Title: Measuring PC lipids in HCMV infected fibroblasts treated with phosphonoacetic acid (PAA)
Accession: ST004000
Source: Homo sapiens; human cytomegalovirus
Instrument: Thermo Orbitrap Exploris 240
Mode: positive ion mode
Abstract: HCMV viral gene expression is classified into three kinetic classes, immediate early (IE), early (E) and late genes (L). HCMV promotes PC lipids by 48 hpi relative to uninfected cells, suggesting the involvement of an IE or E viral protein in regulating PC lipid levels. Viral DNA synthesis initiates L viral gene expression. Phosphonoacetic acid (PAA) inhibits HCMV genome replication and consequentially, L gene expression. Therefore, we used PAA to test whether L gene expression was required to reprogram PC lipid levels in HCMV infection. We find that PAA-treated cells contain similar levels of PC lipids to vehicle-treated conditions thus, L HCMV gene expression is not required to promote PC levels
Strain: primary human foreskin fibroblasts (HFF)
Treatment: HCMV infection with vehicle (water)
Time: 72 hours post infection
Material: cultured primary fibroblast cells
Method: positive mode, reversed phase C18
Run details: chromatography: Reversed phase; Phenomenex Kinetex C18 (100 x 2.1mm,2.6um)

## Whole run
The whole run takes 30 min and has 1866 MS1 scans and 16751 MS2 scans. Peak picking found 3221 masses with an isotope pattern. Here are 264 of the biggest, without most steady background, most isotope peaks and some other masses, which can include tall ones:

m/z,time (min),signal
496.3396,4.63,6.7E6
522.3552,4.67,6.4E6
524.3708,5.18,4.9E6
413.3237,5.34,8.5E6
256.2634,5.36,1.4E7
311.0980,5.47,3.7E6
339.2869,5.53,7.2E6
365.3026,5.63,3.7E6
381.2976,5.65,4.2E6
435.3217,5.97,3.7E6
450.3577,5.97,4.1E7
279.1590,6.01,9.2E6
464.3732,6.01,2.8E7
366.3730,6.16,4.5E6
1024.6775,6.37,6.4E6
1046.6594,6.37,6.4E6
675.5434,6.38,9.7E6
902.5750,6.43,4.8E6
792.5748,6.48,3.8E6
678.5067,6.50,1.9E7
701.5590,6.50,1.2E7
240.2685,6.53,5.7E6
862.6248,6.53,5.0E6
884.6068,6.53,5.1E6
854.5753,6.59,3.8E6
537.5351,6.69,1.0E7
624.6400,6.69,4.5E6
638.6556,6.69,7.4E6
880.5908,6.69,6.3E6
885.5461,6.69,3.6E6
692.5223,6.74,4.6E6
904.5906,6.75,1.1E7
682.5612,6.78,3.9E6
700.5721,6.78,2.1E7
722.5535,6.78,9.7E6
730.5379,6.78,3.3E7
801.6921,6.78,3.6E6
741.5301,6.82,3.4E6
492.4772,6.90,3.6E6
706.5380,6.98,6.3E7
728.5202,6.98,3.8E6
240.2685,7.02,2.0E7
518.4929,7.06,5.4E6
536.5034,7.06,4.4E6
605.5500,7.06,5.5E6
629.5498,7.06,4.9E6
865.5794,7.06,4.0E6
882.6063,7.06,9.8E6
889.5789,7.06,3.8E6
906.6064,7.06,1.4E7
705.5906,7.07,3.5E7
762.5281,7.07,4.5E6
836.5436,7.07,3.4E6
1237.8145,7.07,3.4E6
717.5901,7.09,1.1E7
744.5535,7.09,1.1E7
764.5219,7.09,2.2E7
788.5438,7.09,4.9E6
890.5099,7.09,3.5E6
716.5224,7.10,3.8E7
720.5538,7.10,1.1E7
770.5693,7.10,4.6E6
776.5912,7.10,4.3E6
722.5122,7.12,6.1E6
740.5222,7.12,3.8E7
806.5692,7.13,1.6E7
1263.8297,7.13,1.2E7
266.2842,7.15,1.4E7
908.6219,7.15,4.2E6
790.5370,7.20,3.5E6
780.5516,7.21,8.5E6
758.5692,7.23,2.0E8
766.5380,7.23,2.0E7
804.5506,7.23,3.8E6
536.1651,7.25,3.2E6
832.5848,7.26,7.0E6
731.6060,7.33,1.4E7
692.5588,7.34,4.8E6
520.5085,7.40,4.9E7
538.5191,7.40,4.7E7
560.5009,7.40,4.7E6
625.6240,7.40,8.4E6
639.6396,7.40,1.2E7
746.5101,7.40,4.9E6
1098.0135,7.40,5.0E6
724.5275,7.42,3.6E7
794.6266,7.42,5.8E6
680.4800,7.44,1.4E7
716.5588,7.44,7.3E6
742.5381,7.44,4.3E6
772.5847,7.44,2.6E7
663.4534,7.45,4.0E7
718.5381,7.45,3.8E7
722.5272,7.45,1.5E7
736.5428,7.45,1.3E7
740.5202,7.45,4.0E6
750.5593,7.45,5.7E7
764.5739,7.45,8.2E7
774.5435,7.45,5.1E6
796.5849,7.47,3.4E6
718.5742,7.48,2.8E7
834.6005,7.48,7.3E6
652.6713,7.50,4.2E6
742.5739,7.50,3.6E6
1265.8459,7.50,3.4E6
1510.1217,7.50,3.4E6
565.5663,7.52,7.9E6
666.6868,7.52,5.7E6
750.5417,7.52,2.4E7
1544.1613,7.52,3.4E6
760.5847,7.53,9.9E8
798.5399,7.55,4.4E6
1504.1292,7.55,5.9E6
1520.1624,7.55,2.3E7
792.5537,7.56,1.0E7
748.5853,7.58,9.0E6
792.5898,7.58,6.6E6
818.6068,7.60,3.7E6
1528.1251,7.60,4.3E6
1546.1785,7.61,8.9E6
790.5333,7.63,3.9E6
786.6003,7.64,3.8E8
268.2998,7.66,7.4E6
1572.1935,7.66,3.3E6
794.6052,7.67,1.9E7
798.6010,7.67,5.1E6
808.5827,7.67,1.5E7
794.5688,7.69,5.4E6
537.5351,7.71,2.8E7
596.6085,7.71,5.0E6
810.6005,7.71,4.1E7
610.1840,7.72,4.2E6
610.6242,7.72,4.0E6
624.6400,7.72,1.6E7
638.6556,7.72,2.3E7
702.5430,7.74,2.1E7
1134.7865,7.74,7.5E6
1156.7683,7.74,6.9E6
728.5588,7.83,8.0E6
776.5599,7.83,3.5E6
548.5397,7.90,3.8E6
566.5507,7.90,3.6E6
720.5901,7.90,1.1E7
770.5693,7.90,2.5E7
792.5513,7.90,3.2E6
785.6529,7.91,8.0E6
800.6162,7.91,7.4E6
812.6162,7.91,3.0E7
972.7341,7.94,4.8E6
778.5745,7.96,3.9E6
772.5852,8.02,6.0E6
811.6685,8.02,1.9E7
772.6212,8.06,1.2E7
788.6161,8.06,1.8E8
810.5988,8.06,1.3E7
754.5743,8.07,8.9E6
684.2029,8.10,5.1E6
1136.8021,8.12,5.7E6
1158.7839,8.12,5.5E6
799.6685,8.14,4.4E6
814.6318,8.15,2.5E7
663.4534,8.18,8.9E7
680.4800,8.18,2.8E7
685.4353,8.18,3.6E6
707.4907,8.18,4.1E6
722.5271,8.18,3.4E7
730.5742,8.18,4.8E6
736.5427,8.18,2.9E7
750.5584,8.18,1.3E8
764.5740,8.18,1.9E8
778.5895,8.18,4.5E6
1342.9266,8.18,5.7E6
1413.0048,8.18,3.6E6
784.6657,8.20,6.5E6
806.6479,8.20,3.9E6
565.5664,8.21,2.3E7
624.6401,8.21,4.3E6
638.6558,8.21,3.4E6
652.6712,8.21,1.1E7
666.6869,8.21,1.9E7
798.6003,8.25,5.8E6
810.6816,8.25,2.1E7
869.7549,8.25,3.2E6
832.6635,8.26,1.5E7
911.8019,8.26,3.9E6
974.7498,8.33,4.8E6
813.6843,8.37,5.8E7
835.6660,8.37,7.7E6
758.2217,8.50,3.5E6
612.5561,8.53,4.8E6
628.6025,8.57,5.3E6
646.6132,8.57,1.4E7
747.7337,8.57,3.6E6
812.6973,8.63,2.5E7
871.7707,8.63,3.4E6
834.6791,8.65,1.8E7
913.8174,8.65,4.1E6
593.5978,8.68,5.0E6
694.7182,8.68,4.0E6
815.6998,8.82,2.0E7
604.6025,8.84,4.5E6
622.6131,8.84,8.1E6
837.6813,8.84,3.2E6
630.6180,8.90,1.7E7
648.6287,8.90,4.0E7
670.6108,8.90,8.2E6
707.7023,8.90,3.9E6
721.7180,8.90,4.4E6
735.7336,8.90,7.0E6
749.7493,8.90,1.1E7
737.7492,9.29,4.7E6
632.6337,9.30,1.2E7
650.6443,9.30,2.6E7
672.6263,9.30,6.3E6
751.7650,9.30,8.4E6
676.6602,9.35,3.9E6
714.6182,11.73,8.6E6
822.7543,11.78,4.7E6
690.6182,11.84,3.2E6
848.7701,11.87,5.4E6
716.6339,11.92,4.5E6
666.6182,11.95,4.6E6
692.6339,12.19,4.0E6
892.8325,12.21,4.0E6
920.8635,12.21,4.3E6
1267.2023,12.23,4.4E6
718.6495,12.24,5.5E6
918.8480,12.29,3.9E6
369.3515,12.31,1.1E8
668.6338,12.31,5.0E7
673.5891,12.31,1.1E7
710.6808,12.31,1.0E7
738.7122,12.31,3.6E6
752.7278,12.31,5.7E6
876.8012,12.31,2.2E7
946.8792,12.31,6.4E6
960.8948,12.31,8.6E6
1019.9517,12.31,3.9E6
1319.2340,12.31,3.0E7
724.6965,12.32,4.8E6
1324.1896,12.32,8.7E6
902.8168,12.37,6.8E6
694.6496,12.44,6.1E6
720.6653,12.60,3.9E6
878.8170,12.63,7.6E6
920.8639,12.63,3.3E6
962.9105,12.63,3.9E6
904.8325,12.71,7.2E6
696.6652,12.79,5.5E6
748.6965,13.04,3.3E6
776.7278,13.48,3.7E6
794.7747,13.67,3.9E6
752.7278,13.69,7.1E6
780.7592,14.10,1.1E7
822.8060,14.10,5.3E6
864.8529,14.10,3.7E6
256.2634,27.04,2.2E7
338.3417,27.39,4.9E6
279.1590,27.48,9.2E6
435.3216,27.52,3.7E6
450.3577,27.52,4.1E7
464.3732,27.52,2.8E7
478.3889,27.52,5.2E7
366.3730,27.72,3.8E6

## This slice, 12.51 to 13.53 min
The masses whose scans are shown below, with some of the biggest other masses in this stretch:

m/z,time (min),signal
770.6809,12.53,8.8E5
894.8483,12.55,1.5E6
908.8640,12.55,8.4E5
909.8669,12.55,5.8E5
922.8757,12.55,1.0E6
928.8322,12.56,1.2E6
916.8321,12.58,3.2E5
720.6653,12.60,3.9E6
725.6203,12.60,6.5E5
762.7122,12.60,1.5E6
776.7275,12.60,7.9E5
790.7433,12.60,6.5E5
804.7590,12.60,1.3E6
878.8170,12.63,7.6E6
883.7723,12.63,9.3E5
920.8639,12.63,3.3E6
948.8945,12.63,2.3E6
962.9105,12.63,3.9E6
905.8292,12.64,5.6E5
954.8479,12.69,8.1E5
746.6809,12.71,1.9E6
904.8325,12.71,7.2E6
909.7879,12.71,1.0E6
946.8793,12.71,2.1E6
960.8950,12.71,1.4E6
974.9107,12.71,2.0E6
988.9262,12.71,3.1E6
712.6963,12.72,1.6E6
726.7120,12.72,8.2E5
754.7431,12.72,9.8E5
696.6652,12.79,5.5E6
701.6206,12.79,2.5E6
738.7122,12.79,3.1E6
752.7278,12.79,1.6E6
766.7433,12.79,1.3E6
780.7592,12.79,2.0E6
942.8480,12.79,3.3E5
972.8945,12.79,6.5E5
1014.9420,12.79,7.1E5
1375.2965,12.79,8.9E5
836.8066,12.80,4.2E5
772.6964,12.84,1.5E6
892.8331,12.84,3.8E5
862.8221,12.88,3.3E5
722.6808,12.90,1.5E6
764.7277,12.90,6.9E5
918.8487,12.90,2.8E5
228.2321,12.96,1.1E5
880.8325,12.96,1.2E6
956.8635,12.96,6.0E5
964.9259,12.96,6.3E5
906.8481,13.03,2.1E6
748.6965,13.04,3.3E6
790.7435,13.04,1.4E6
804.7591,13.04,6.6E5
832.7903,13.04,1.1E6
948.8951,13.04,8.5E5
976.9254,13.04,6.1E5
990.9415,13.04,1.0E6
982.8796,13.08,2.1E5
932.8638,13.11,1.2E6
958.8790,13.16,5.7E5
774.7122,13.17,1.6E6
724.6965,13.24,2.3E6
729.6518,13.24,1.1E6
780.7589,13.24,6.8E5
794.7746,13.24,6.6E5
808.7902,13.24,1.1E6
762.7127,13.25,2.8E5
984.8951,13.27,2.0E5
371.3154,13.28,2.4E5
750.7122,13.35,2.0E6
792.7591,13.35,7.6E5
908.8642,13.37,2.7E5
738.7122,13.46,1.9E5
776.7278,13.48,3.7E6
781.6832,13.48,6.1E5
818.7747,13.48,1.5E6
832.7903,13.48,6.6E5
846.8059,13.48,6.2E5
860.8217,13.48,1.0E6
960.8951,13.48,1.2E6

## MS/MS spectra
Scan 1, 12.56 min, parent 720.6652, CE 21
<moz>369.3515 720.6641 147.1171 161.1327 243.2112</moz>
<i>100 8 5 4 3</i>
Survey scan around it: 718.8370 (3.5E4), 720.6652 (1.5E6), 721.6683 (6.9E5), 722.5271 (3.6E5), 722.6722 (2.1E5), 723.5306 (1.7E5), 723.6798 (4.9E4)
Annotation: Fragments are those of a cholesteryl ester. Mass fits CE 22:3, C49H82O2, as [M+NH4]+.
Fragment ions:
- 147.1171: C11H15+
- 369.3515: C27H45+
- 720.6641: precursor

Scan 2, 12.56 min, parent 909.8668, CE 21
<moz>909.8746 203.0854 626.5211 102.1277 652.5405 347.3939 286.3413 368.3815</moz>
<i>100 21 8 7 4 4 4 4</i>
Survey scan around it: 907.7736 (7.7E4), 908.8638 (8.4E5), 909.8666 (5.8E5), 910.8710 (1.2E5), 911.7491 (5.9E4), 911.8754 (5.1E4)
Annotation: Ion formula probably C57H114NO6+. What was isolated is the M+1 isotope of that ion.

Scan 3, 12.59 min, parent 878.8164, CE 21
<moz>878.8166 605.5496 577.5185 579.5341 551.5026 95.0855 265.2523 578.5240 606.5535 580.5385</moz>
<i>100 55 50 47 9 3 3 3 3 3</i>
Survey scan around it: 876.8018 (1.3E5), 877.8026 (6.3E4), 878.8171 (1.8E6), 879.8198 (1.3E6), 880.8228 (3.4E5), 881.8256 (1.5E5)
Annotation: Lipid: TG 52:1 (C55H104O6, [M+NH4]+).
Fragment ions:
- 95.0855: C7H11+
- 265.2523: C18H33O+
- 551.5026: C35H67O4+
- 577.5185: C37H69O4+
- 579.5341: C37H71O4+
- 605.5496: C39H73O4+
- 878.8166: precursor

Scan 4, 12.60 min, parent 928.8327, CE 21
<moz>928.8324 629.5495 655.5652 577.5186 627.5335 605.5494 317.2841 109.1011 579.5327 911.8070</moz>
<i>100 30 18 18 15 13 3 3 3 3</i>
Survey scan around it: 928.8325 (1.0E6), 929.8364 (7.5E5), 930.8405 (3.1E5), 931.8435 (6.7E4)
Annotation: triacylglycerol; TG 56:4; C59H106O6; [M+NH4]+.
Fragment ions:
- 109.1011: C8H13+
- 317.2841: C22H37O+
- 577.5186: C37H69O4+
- 605.5494: C39H73O4+
- 627.5335: C41H71O4+
- 629.5495: C41H73O4+
- 655.5652: C43H75O4+
- 911.8070: C59H107O6+
- 928.8324: precursor

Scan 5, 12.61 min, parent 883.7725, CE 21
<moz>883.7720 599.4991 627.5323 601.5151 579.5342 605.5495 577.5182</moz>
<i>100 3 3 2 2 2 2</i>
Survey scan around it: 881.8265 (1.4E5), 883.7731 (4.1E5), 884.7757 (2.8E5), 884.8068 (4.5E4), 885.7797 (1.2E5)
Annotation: Comes out with scan 3, and the two masses fit one molecule, C55H104O6, as [M+NH4]+ there and [M+Na]+ here. The ion is then C55H104NaO6+.
Fragment ions:
- 579.5342: C37H71O4+
- 599.4991: C37H68NaO4+
- 601.5151: C37H70NaO4+
- 627.5323: C39H72NaO4+
- 883.7720: precursor

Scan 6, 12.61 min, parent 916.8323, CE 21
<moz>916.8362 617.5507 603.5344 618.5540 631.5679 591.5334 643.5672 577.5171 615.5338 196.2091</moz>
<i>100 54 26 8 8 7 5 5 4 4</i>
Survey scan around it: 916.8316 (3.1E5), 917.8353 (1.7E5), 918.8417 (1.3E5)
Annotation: Ion formula probably C58H110NO6+.
Fragment ions:
- 591.5334: C38H71O4+
- 603.5344: C39H71O4+
- 615.5338: C40H71O4+
- 617.5507: C40H73O4+
- 643.5672: C42H75O4+
- 916.8362: precursor

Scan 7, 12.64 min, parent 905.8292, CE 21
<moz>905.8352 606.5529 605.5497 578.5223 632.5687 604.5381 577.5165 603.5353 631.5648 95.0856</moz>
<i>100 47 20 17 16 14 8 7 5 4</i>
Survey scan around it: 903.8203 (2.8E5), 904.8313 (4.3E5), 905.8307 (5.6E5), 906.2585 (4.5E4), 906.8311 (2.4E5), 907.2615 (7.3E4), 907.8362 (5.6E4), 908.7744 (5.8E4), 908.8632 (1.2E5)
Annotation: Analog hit: TG 52:2 | [M+NH4]+ | delta +29.0265 | +CH3N. That gives C56H105NO6 ([M+NH4]+). The formula is firmer than the structure.
Fragment ions:
- 577.5165: C32H69N2O6+
- 603.5353: C39H71O4+
- 605.5497: C39H73O4+
- 631.5648: C41H75O4+
- 905.8352: precursor

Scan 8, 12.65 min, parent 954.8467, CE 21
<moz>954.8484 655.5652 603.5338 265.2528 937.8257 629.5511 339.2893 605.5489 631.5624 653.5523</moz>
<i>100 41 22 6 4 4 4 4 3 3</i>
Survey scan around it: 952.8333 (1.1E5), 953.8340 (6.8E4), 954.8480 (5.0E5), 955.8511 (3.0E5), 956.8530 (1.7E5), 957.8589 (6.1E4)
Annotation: [M+NH4]+ of TG 58:5, C61H108O6 (rule-based lipid annotation). Only the total of carbons and double bonds is known.
Fragment ions:
- 265.2528: C18H33O+
- 339.2893: C21H39O3+
- 603.5338: C39H71O4+
- 605.5489: C39H73O4+
- 629.5511: C41H73O4+
- 655.5652: C43H75O4+
- 954.8484: precursor

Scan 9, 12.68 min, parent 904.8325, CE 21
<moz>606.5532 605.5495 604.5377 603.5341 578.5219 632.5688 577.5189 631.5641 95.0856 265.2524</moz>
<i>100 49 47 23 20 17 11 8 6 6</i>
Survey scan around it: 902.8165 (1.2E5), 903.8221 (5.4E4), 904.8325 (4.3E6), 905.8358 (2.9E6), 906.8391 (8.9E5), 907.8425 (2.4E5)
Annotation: Lipid: TG 54:2 (C57H106O6, [M+NH4]+). Only the total of carbons and double bonds is known.
Fragment ions:
- 95.0856: C7H11+
- 265.2524: C18H33O+
- 577.5189: C37H69O4+
- 603.5341: C39H71O4+
- 605.5495: C39H73O4+
- 631.5641: C41H75O4+

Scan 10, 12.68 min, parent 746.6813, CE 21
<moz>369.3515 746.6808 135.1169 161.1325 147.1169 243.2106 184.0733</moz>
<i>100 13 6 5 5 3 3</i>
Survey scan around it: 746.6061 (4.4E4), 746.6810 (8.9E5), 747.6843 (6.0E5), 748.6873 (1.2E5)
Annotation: [M+NH4]+ of CE 24:4, C51H84O2 (rule-based lipid annotation).
Fragment ions:
- 135.1169: C10H15+
- 147.1169: C11H15+
- 161.1325: C12H17+
- 369.3515: C27H45+
- 746.6808: precursor

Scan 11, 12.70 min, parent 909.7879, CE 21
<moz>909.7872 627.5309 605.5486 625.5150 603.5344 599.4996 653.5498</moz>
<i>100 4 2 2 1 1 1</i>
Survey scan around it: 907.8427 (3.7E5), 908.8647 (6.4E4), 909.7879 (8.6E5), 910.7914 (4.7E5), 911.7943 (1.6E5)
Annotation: Comes out with scan 9, and together they fit one molecule, C57H106O6, as [M+NH4]+ there and [M+Na]+ here. That would make the ion C57H106NaO6+.
Fragment ions:
- 599.4996: C37H68NaO4+
- 603.5344: C39H71O4+
- 625.5150: C39H70NaO4+
- 627.5309: C39H72NaO4+
- 909.7872: precursor

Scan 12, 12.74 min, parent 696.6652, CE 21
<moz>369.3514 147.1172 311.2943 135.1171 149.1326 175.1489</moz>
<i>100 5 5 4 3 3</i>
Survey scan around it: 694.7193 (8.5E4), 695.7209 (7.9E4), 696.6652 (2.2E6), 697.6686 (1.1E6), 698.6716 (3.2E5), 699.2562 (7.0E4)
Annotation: Fragments are those of a cholesteryl ester. Mass fits CE 20:1, C47H82O2, as [M+NH4]+.
Fragment ions:
- 147.1172: C11H15+
- 311.2943: C20H39O2+
- 369.3514: C27H45+

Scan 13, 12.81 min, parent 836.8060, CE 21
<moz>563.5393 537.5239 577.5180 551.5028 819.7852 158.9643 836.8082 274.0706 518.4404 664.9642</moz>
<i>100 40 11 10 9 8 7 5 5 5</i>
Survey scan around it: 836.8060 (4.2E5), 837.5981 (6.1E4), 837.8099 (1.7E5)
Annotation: Ion formula probably C53H106NO5+.
Fragment ions:
- 537.5239: C35H69O3+
- 551.5028: C35H67O4+
- 563.5393: C37H71O3+
- 836.8082: precursor

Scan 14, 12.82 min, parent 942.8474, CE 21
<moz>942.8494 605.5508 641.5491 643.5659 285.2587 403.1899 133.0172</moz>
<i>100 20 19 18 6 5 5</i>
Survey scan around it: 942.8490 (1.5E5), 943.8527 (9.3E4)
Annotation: Level 3: TG 57:4 | C60H108O6 | [M+NH4]+. Only the total of carbons and double bonds is known.
Fragment ions:
- 605.5508: C39H73O4+
- 641.5491: C42H73O4+
- 643.5659: C42H75O4+
- 942.8494: precursor

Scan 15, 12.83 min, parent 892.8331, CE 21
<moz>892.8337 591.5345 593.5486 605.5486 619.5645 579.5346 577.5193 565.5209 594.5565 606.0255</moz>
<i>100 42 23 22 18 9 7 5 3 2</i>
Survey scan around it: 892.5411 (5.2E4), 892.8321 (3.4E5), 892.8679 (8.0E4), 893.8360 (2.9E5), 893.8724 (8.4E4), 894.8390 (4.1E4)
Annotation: Lipid: TG 53:1 (C56H106O6, [M+NH4]+). Only the total of carbons and double bonds is known.
Fragment ions:
- 577.5193: C37H69O4+
- 579.5346: C37H71O4+
- 591.5345: C38H71O4+
- 593.5486: C38H73O4+
- 605.5486: C39H73O4+
- 619.5645: C40H75O4+
- 892.8337: precursor

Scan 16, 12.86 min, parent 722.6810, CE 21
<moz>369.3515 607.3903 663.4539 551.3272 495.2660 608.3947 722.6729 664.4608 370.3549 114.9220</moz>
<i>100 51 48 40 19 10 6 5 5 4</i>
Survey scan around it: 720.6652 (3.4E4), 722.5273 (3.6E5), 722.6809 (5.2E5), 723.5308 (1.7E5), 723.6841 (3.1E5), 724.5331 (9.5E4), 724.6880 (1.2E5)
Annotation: cholesteryl ester; CE 22:2; C49H84O2; [M+NH4]+.
Fragment ions:
- 369.3515: C27H45+
- 722.6729: precursor

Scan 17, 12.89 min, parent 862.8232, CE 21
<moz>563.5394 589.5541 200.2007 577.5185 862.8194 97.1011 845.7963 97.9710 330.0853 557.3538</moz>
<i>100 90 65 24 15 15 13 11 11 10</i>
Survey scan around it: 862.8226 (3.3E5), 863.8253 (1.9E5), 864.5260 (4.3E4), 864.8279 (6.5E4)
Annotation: Ion formula C55H108NO5+; adduct and structure open.
Fragment ions:
- 97.1011: C7H13+
- 200.2007: C12H26NO+
- 563.5394: C37H71O3+
- 577.5185: C37H69O4+
- 589.5541: C39H73O3+
- 845.7963: C55H105O5+
- 862.8194: precursor

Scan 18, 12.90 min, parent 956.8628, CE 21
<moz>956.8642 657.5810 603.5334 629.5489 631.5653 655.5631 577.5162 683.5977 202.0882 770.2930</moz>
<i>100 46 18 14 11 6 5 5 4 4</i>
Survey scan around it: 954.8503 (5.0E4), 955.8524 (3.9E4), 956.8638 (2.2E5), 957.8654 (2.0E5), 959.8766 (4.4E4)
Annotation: triacylglycerol; TG 58:4; C61H110O6; [M+NH4]+. Only the total of carbons and double bonds is known.
Fragment ions:
- 603.5334: C39H71O4+
- 629.5489: C41H73O4+
- 631.5653: C41H75O4+
- 657.5810: C43H77O4+
- 683.5977: C45H79O4+
- 956.8642: precursor

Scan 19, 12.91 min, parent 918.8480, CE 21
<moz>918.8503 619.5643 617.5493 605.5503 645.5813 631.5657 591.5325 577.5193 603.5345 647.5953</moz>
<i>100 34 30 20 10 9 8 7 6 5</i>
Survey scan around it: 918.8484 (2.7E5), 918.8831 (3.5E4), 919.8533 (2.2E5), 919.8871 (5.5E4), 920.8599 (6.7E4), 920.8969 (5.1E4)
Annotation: triacylglycerol; TG 55:2; C58H108O6; [M+NH4]+. Sum composition; the individual chains are not resolved.
Fragment ions:
- 577.5193: C37H69O4+
- 603.5345: C39H71O4+
- 605.5503: C39H73O4+
- 617.5493: C40H73O4+
- 619.5643: C40H75O4+
- 631.5657: C41H75O4+
- 645.5813: C42H77O4+
- 647.5953: C42H79O4+
- 918.8503: precursor

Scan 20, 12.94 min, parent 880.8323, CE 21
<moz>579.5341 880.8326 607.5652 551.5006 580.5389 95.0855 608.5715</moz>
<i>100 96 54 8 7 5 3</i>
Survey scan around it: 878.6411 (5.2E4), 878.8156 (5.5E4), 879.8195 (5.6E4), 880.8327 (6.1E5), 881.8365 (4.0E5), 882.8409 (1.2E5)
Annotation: [M+NH4]+ of TG 52:0, C55H106O6 (rule-based lipid annotation).
Fragment ions:
- 95.0855: C7H11+
- 579.5341: C37H71O4+
- 607.5652: C39H75O4+
- 880.8326: precursor

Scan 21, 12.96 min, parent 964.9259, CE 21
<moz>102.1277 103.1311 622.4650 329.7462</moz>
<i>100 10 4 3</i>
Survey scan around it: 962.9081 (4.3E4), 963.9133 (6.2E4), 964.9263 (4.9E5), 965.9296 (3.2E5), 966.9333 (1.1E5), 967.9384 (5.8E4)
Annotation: Ion formula probably C61H122NO6+. Likely class: Glycerolipids.

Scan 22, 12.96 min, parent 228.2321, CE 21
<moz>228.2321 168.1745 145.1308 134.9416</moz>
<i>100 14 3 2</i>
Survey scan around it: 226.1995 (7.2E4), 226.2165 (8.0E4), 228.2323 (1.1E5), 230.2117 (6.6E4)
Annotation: Ion formula C14H30NO+; adduct and structure open.
Fragment ions:
- 168.1745: C11H22N+
- 228.2321: precursor

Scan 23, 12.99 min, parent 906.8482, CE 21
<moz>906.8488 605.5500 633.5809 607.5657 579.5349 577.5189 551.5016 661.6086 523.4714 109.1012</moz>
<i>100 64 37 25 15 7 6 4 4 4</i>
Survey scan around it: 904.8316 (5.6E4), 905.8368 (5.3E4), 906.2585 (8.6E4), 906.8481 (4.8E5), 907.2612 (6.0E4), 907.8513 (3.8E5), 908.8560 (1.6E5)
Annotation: Lipid: TG 54:1 (C57H108O6, [M+NH4]+).
Fragment ions:
- 109.1012: C8H13+
- 523.4714: C33H63O4+
- 577.5189: C37H69O4+
- 579.5349: C37H71O4+
- 605.5500: C39H73O4+
- 607.5657: C39H75O4+
- 633.5809: C41H77O4+
- 906.8488: precursor

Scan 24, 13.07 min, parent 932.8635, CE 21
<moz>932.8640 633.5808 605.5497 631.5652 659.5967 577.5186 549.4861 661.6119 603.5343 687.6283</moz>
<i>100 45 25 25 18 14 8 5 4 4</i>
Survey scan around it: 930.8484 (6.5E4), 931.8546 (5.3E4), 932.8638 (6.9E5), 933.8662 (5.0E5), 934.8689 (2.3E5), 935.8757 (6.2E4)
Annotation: Level 3: TG 56:2 | C59H110O6 | [M+NH4]+.
Fragment ions:
- 549.4861: C35H65O4+
- 577.5186: C37H69O4+
- 603.5343: C39H71O4+
- 605.5497: C39H73O4+
- 631.5652: C41H75O4+
- 633.5808: C41H77O4+
- 659.5967: C43H79O4+
- 661.6119: C43H81O4+
- 687.6283: C45H83O4+
- 932.8640: precursor

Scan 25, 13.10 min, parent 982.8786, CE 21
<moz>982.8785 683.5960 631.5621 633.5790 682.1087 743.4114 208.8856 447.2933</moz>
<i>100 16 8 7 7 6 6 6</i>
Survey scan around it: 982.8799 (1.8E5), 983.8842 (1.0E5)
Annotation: Ion C63H116NO6+, likely [M+NH4]+ of C63H112O6; structure open.

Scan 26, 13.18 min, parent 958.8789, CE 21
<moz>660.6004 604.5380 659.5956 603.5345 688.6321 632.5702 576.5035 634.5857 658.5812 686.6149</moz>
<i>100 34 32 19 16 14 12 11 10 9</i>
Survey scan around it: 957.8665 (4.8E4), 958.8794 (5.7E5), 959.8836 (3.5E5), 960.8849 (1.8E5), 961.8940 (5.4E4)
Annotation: triacylglycerol; TG 58:3; C61H112O6; [M+NH4]+.
Fragment ions:
- 603.5345: C39H71O4+
- 659.5956: C43H79O4+

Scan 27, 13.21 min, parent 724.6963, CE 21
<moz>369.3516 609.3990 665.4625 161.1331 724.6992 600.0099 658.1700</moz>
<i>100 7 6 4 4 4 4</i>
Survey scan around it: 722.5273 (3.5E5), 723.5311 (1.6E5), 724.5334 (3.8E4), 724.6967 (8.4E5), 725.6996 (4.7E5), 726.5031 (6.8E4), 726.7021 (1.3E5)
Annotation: cholesteryl ester; CE 22:1; C49H86O2; [M+NH4]+. Double-bond position and branching are not determined.
Fragment ions:
- 161.1331: C12H17+
- 369.3516: C27H45+
- 724.6992: precursor

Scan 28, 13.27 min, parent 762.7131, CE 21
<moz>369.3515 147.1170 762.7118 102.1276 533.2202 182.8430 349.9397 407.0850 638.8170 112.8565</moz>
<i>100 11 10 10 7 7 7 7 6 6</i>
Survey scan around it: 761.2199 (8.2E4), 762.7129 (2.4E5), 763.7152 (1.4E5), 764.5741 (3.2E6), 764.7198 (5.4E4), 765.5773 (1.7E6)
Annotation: No formula scored well. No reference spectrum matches.

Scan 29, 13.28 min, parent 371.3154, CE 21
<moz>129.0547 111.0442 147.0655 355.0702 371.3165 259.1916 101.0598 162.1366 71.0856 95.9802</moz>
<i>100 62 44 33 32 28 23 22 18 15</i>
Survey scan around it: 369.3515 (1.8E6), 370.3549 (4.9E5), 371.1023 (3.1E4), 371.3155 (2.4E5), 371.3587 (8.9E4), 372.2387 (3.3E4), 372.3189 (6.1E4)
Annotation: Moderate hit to Di(2-ethylhexyl) adipate, CCCCC(CC)COC(=O)CCCCC(=O)OCC(CC)CCCC; C22H42O4 as [M+H]+. The formula is firmer than the structure. Belongs to Lipids and lipid-like molecules / Fatty Acyls.
Fragment ions:
- 71.0856: C5H11+
- 101.0598: C5H9O2+
- 111.0442: C6H7O2+
- 129.0547: C6H9O3+
- 147.0655: C6H11O4+
- 371.3165: precursor

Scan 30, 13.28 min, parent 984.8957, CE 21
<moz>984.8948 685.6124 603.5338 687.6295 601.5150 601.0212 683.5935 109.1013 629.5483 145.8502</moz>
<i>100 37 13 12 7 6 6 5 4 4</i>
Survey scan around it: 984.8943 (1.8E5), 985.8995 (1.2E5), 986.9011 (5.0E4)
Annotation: triacylglycerol; TG 60:4; C63H114O6; [M+NH4]+. Only the total of carbons and double bonds is known.
Fragment ions:
- 109.1013: C8H13+
- 603.5338: C39H71O4+
- 629.5483: C41H73O4+
- 685.6124: C45H81O4+
- 687.6295: C45H83O4+
- 984.8948: precursor

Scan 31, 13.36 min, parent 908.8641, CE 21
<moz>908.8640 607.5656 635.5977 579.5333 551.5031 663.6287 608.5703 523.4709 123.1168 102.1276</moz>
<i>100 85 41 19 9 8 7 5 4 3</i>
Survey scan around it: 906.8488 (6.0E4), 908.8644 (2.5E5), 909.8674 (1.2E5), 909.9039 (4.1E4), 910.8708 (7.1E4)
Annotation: Level 3: TG 54:0 | C57H110O6 | [M+NH4]+. Sum composition; the individual chains are not resolved.
Fragment ions:
- 123.1168: C9H15+
- 523.4709: C33H63O4+
- 551.5031: C35H67O4+
- 579.5333: C37H71O4+
- 607.5656: C39H75O4+
- 635.5977: C41H79O4+
- 663.6287: C43H83O4+
- 908.8640: precursor

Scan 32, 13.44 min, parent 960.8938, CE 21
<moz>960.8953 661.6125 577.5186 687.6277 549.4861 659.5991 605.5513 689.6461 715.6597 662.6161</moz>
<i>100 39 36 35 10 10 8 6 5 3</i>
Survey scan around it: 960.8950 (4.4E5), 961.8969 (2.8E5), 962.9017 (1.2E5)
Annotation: triacylglycerol; TG 58:2; C61H114O6; [M+NH4]+. Sum composition; the individual chains are not resolved.
Fragment ions:
- 549.4861: C35H65O4+
- 577.5186: C37H69O4+
- 605.5513: C39H73O4+
- 661.6125: C43H81O4+
- 687.6277: C45H83O4+
- 689.6461: C45H85O4+
- 715.6597: C47H87O4+
- 960.8953: precursor

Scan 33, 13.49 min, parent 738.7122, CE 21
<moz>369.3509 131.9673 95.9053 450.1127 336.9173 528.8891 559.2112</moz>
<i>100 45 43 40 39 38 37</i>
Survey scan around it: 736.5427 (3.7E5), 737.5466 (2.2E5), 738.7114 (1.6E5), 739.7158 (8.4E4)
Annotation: Level 3: CE 23:1 | C50H88O2 | [M+NH4]+. The chain is known only by its carbons and double bonds.
Fragment ions:
- 369.3509: C27H45+

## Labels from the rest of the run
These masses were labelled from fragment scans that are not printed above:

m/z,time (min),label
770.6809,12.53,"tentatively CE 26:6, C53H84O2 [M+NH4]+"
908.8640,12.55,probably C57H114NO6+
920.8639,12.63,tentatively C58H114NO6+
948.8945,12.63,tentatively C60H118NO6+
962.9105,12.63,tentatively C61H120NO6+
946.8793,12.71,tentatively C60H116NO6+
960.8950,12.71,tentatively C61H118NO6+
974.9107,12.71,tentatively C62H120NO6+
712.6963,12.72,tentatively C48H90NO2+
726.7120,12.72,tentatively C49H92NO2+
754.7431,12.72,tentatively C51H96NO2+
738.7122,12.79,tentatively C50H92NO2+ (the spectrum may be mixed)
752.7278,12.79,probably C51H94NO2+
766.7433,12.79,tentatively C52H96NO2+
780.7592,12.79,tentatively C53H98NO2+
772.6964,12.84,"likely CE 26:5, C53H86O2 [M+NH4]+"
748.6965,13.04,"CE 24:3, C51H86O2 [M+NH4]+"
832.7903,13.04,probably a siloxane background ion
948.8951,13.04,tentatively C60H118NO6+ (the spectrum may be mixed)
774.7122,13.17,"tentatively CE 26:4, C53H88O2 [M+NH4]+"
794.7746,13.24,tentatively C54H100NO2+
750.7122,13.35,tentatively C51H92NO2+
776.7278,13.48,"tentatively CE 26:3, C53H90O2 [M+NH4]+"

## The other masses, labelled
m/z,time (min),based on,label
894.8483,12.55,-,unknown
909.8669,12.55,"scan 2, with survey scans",probably an isotope peak of 908.8640
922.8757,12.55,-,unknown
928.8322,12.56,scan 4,"TG 56:4, C59H106O6 [M+NH4]+"
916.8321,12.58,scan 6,tentatively C58H110NO6+
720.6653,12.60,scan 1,"CE 22:3, C49H82O2 [M+NH4]+"
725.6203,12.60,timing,probably [M+Na]+ of the molecule that gives 720.6653 (CE 22:3)
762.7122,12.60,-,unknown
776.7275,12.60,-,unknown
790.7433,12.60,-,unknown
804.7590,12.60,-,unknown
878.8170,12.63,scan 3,"TG 52:1, C55H104O6 [M+NH4]+"
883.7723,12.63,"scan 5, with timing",probably [M+Na]+ of the molecule that gives 878.8170 (TG 52:1)
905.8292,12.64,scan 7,probably C56H105NO6 [M+NH4]+
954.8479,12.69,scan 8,"TG 58:5, C61H108O6 [M+NH4]+"
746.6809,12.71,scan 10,"CE 24:4, C51H84O2 [M+NH4]+"
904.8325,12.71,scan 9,"TG 54:2, C57H106O6 [M+NH4]+"
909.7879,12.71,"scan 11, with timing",probably [M+Na]+ of the molecule that gives 904.8325 (TG 54:2)
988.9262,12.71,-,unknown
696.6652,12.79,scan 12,"CE 20:1, C47H82O2 [M+NH4]+"
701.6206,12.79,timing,probably [M+Na]+ of the molecule that gives 696.6652 (CE 20:1)
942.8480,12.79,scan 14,"TG 57:4, C60H108O6 [M+NH4]+"
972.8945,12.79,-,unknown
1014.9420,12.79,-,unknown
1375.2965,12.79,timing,probably [2M+NH4]+ of the molecule that gives 696.6652 (CE 20:1)
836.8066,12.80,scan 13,tentatively C53H106NO5+
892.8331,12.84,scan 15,"TG 53:1, C56H106O6 [M+NH4]+"
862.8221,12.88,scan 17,C55H108NO5+
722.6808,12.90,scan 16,"CE 22:2, C49H84O2 [M+NH4]+"
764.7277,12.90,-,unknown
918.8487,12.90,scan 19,"TG 55:2, C58H108O6 [M+NH4]+"
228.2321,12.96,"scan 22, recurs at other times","C14H30NO+ (perhaps background, or a peak's tail)"
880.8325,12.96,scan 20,"TG 52:0, C55H106O6 [M+NH4]+"
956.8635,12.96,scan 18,"TG 58:4, C61H110O6 [M+NH4]+"
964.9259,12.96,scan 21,tentatively C61H122NO6+
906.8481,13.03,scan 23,"TG 54:1, C57H108O6 [M+NH4]+"
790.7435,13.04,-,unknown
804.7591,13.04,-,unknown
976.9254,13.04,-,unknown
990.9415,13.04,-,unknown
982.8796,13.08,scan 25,probably C63H112O6 [M+NH4]+
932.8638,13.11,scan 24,"TG 56:2, C59H110O6 [M+NH4]+"
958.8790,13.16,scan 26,"TG 58:3, C61H112O6 [M+NH4]+"
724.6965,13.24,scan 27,"CE 22:1, C49H86O2 [M+NH4]+"
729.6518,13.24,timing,probably [M+Na]+ of the molecule that gives 724.6965 (CE 22:1)
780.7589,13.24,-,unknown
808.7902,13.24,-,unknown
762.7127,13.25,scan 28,unknown
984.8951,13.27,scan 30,"TG 60:4, C63H114O6 [M+NH4]+"
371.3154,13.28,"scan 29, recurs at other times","tentatively Di(2-ethylhexyl) adipate or an isomer, C22H42O4 [M+H]+, usually a lab contaminant (perhaps background, or a peak's tail)"
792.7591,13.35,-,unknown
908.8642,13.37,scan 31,"TG 54:0, C57H110O6 [M+NH4]+"
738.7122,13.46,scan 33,"CE 23:1, C50H88O2 [M+NH4]+"
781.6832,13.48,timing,probably [M+Na]+ of the molecule that gives 776.7278 (tentatively CE 26:3)
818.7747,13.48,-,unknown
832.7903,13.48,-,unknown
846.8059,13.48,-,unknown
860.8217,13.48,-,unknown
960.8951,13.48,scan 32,"TG 58:2, C61H114O6 [M+NH4]+"

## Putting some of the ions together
- At 12.60 min, 2 masses probably come from one molecule, CE 22:3 (C49H82O2): 720.6653 [M+NH4]+ and 725.6203 [M+Na]+.
- At 12.63 min, 2 masses probably come from one molecule, TG 52:1 (C55H104O6): 878.8170 [M+NH4]+ and 883.7723 [M+Na]+.
- At 12.71 min, 2 masses probably come from one molecule, TG 54:2 (C57H106O6): 904.8325 [M+NH4]+ and 909.7879 [M+Na]+.
- At 12.79 min, 3 masses probably come from one molecule, CE 20:1 (C47H82O2): 696.6652 [M+NH4]+, 701.6206 [M+Na]+ and 1375.2965 [2M+NH4]+.
- At 13.24 min, 2 masses probably come from one molecule, CE 22:1 (C49H86O2): 724.6965 [M+NH4]+ and 729.6518 [M+Na]+.
- At 13.48 min, 2 masses probably come from one molecule, tentatively CE 26:3 (C53H90O2): 776.7278 [M+NH4]+ and 781.6832 [M+Na]+.